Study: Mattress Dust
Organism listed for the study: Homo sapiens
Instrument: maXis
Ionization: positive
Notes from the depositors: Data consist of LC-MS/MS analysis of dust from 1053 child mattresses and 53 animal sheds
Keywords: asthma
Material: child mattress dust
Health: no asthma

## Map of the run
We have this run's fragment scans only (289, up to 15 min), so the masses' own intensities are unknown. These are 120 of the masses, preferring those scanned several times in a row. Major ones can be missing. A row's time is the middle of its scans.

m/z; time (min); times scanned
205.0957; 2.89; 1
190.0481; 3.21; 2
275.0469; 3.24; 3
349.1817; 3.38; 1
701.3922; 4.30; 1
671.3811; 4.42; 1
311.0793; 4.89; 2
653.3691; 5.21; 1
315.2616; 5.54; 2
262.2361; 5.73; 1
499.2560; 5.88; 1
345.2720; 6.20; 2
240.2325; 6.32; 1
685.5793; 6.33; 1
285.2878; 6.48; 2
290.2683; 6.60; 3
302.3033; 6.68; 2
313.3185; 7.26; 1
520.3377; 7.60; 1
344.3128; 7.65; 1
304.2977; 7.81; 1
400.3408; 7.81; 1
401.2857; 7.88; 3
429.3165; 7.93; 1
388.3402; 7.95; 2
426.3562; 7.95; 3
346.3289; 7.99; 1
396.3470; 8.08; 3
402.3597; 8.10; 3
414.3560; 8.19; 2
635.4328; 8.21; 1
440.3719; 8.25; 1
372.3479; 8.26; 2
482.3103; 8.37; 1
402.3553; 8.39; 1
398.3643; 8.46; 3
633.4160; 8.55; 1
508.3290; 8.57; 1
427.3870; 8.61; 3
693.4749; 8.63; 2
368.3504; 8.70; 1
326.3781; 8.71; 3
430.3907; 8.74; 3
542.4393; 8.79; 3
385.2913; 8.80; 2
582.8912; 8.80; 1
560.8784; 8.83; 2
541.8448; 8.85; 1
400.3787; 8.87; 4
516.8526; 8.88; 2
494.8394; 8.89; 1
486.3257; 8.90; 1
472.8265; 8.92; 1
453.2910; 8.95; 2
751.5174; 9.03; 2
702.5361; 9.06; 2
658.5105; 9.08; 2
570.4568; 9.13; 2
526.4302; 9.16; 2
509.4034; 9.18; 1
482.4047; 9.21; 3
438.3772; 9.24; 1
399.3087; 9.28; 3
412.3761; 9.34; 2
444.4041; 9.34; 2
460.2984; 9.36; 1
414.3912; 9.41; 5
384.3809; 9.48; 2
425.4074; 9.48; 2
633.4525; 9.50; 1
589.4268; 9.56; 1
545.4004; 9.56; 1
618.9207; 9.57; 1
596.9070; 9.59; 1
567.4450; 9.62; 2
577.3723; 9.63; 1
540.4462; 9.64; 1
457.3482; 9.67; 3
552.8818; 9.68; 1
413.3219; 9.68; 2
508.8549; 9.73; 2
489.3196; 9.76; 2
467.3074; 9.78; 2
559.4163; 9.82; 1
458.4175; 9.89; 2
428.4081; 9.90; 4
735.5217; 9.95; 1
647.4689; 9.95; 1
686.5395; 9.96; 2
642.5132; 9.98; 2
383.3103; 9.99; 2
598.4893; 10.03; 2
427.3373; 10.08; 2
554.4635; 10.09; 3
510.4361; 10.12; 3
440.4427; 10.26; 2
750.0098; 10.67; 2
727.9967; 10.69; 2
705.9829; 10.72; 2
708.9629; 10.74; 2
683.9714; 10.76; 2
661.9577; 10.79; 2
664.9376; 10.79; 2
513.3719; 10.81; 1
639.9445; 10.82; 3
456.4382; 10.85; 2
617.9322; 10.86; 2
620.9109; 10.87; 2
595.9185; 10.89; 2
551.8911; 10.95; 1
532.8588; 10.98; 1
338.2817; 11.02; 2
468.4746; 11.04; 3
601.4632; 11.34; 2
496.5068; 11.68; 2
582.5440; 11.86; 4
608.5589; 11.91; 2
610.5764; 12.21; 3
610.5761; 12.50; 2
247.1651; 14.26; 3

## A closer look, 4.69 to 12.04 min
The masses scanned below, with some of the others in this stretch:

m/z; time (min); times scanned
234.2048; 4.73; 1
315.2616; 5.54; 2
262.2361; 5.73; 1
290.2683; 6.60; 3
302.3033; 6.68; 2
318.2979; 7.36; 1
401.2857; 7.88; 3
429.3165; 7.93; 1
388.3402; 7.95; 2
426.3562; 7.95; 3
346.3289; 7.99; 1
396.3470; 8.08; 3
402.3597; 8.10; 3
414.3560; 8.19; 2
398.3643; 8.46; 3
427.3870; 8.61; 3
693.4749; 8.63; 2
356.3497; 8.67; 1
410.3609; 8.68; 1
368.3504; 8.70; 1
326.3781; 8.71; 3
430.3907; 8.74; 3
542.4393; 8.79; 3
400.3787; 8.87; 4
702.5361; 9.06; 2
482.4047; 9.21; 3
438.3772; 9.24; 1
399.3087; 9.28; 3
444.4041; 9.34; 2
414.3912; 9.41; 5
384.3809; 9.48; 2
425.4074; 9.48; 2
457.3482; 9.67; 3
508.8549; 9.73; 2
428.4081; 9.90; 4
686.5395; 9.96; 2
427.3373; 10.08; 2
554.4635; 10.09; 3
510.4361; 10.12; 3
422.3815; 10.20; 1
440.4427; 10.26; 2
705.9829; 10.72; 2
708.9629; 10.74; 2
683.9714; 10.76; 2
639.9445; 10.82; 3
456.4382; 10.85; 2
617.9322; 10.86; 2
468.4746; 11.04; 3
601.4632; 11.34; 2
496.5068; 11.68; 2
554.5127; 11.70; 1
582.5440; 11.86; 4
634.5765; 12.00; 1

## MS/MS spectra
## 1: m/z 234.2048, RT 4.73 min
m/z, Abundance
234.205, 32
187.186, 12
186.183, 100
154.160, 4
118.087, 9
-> Ion formula probably C12H28NO3+. Estimated probability 0.71.
Peak formulas, by exact mass:
  118.087 C5H12NO2+
  186.183 C11H24NO+
  234.205 C12H28NO3+ precursor

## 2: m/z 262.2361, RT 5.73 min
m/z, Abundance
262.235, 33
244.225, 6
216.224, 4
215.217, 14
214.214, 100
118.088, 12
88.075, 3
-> Ion formula probably C14H32NO3+. This scan alone may not settle the call. Much of the strong signal is not assigned to this ion.

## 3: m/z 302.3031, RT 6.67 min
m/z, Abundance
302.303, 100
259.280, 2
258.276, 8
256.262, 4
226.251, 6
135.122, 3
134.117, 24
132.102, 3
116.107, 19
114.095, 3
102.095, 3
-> Ion C18H40NO2+, likely [M]+ of C18H40NO2; structure open. Estimated probability 0.91. Class: Organonitrogen compounds.
Peak formulas, by exact mass:
  116.107 C6H14NO+
  132.102 C6H14NO2+
  134.117 C6H16NO2+
  226.251 C15H32N+
  256.262 C16H34NO+
  258.276 C16H36NO+
  302.303 C18H40NO2+ precursor
Structure candidates for C18H40NO2 [M]+, most likely first:
  dodecyl-ethyl-bis(2-hydroxyethyl)azanium, CCCCCCCCCCCC[N+](CC)(CCO)CCO (0.42)
  dodecyl-(2-hydroxyethyl)-(3-hydroxypropyl)-methylazanium, CCCCCCCCCCCC[N+](C)(CCO)CCCO (0.06)
  none of these (0.52)

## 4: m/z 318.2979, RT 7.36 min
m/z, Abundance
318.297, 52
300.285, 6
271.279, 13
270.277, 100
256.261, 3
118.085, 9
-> Ion formula probably C18H40NO3+. Estimated probability 0.52.
Peak formulas, by exact mass:
  118.085 C5H12NO2+
  270.277 C17H36NO+
  318.297 C18H40NO3+ precursor

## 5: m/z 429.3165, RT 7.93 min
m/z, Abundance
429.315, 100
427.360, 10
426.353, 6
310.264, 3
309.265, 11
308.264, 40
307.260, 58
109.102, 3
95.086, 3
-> By mass alone: 109.102 C8H13+, 95.086 C7H11+. No formula scored well. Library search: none.

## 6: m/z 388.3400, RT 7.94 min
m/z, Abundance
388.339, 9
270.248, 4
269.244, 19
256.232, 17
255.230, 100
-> Ion formula C22H46NO4+; adduct and structure open. Estimated probability 0.91. Class: Fatty Acyls.
Peak formulas, by exact mass:
  255.230 C16H31O2+
  269.244 C17H33O2+
  388.339 C22H46NO4+ precursor

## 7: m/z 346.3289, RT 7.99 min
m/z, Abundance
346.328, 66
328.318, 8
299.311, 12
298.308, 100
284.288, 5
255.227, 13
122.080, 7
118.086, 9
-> Ion formula C20H44NO3+; adduct and structure open. Estimated probability 1.00. Class: Organonitrogen compounds.
Peak formulas, by exact mass:
  118.086 C5H12NO2+
  122.080 C4H12NO3+
  298.308 C19H40NO+
  328.318 C20H42NO2+
  346.328 C20H44NO3+ precursor
Structure candidates for C20H44NO3 [M]+, most likely first:
  CCCCCCCCCCCCCCCC[N+](O)(CCO)CCO (in silico) (0.18)
  none of these (0.82)

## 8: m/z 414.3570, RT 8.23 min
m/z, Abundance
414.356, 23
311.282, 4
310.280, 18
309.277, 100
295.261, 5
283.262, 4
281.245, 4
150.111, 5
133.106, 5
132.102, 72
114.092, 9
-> Ion formula C24H48NO4+; adduct and structure open. Estimated probability 1.00. Class: Fatty Acyls.
Peak formulas, by exact mass:
  114.092 C6H12NO+
  132.102 C6H14NO2+
  150.111 C6H16NO3+
  295.261 C19H35O2+
  309.277 C20H37O2+
  414.356 C24H48NO4+ precursor

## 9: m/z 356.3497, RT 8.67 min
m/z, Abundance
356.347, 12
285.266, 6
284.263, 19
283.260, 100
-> Ion formula probably C22H46NO2+. Estimated probability 0.67.
Peak formulas, by exact mass:
  283.260 C18H35O2+

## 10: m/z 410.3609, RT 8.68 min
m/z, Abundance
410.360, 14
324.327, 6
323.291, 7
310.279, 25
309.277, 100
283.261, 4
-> Ion formula probably C25H48NO3+. Another ion of the same compound would help confirm this. Estimated probability 0.75.
Peak formulas, by exact mass:
  283.261 C18H35O2+
  309.277 C20H37O2+
  323.291 C21H39O2+
  324.327 C21H42NO+
  410.360 C25H48NO3+ precursor

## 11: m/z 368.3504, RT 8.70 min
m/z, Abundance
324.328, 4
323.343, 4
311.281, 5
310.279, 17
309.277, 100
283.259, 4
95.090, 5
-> Ion C23H46NO2+, likely [M]+ of C23H46NO2; structure open. Estimated probability 0.83.
Peak formulas, by exact mass:
  309.277 C20H37O2+
  324.328 C21H42NO+

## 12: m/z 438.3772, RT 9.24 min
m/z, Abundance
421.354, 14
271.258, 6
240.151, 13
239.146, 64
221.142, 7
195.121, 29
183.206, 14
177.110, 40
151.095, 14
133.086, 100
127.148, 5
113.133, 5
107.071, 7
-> Ion C23H52NO6+, likely [M+NH4]+ of C23H48O6; structure open. Estimated probability 0.96. Class: Organooxygen compounds.
Peak formulas, by exact mass:
  107.071 C4H11O3+
  113.133 C8H17+
  127.148 C9H19+
  151.095 C6H15O4+
  195.121 C8H19O5+
  421.354 C23H49O6+
Structure candidates for C23H48O6 [M+NH4]+, most likely first:
  2-[2-[2-[2-(2-tridecoxyethoxy)ethoxy]ethoxy]ethoxy]ethanol, CCCCCCCCCCCCCOCCOCCOCCOCCOCCO (0.21)
  none of these (0.79)

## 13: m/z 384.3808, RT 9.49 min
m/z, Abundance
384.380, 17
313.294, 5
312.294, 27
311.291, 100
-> Ion formula C24H50NO2+; adduct and structure open. This scan alone may not settle the call. Estimated probability 0.95.
Peak formulas, by exact mass:
  311.291 C20H39O2+
  384.380 C24H50NO2+ precursor

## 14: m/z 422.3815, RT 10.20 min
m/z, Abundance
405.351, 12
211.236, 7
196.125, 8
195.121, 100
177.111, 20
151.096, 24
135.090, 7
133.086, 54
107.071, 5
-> [M+NH4]+ of C23H48O5; a weak lead is 2-[2-[2-(2-pentadecoxyethoxy)ethoxy]ethoxy]ethanol, CCCCCCCCCCCCCCCOCCOCCOCCOCCO or something close to it. Estimated probability 0.70. Class: Organooxygen compounds.
Peak formulas, by exact mass:
  107.071 C4H11O3+
  151.096 C6H15O4+
  195.121 C8H19O5+

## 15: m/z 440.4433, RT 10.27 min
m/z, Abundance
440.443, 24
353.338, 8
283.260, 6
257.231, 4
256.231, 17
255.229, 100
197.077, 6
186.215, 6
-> Formula candidates: C28H58NO2+ 0.29. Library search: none.

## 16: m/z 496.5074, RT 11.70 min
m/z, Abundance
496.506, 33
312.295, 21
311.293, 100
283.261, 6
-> Formula candidates: C32H66NO2+ 0.75. The first would be C32H65NO2 as [M+H]+. If C32H66NO2+: assigned ions: 311.293 C20H39O2+, 283.261 C18H35O2+. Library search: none.

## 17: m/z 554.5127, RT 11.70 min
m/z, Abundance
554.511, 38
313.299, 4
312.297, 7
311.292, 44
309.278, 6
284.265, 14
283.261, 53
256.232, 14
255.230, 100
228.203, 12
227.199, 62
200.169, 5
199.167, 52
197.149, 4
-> [M+NH4]+ of C34H64O4; a weak lead is FAHFA 34:1, CCCCCCC=CCCCCCCCC(=O)OC(CCCCCCCCC)CCCCCCCC(=O)O or something close to it. Estimated probability 0.58.
Peak formulas, by exact mass:
  199.167 C12H23O2+
  227.199 C14H27O2+
  255.230 C16H31O2+
  283.261 C18H35O2+
  309.278 C20H37O2+
  311.292 C20H39O2+
  554.511 C34H68NO4+ precursor

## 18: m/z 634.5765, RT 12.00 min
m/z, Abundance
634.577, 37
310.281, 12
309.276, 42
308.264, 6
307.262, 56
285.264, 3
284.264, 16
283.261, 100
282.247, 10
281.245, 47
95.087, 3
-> Ion C40H76NO4+, likely [M]+ of C40H76NO4; structure open. Estimated probability 0.80.
Peak formulas, by exact mass:
  281.245 C18H33O2+
  283.261 C18H35O2+
  307.262 C20H35O2+
  309.276 C20H37O2+
  634.577 C40H76NO4+ precursor
Structure candidates for C40H76NO4 [M]+, most likely first:
  CCCCCC=CCC=CCCCCCCCC(=O)OCC[N+](C)(C)CCOC(=O)CCCCCCCCCCCCCCC (in silico) (0.20)
  none of these (0.80)

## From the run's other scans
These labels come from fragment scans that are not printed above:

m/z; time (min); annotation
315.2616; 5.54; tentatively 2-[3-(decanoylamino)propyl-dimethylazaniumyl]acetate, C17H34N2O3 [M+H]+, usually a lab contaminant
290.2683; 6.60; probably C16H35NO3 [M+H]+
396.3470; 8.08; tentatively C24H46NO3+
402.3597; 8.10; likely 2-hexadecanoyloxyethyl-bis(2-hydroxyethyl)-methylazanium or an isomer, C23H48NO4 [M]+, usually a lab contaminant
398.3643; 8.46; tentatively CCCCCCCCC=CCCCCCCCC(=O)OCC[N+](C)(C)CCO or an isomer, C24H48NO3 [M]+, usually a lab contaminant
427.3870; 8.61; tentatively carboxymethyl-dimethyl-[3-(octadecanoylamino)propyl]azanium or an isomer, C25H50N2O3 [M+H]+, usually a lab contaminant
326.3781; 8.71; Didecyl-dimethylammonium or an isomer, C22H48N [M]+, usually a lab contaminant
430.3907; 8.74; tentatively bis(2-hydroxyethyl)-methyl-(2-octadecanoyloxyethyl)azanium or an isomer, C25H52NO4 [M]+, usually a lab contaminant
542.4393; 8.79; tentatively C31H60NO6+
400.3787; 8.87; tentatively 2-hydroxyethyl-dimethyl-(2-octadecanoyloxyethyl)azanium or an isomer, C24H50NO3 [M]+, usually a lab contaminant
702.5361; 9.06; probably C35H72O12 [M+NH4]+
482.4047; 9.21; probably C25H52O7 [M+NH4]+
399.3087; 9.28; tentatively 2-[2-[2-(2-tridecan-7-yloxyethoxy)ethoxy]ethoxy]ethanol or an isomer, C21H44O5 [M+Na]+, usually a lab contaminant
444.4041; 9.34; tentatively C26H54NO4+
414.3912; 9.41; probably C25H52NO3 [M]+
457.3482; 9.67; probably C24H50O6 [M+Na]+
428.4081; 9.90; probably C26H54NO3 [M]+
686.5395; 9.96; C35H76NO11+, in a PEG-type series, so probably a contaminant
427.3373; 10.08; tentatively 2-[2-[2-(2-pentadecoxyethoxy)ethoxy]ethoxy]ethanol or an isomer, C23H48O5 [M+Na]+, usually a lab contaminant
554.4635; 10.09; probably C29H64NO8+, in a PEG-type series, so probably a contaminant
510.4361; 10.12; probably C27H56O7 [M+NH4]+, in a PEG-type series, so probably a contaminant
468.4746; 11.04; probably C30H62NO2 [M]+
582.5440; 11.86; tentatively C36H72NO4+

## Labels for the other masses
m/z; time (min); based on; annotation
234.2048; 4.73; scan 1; tentatively C12H28NO3+
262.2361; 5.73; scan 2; tentatively C14H32NO3+ (the spectrum may be mixed)
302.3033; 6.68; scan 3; probably C18H40NO2 [M]+
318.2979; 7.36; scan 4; tentatively C18H40NO3+
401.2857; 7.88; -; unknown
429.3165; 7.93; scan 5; unknown
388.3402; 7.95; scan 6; C22H46NO4+
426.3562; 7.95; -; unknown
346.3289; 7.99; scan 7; C20H44NO3+
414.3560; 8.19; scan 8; C24H48NO4+
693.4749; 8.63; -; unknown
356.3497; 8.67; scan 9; tentatively C22H46NO2+
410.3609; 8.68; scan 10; tentatively C25H48NO3+
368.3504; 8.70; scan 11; probably C23H46NO2 [M]+
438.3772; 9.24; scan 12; probably C23H48O6 [M+NH4]+
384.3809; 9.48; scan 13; probably C24H50NO2+
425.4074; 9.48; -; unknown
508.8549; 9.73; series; likely a PEG-type polymer or detergent, in a series 44.026 Da apart in neutral mass
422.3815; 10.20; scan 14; tentatively 2-[2-[2-(2-pentadecoxyethoxy)ethoxy]ethoxy]ethanol or an isomer, C23H48O5 [M+NH4]+, usually a lab contaminant
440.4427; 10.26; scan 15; unknown
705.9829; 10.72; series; likely a PEG-type polymer or detergent, in a series 44.026 Da apart in neutral mass
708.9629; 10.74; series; likely a PEG-type polymer or detergent, in a series 44.026 Da apart in neutral mass
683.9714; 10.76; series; likely a PEG-type polymer or detergent, in a series 44.026 Da apart in neutral mass
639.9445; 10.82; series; likely a PEG-type polymer or detergent, in a series 44.026 Da apart in neutral mass
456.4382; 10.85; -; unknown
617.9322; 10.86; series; likely a PEG-type polymer or detergent, in a series 44.026 Da apart in neutral mass
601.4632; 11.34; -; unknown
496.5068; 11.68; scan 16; unknown
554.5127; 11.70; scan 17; tentatively FAHFA 34:1 or an isomer, C34H64O4 [M+NH4]+
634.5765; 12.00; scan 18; probably C40H76NO4 [M]+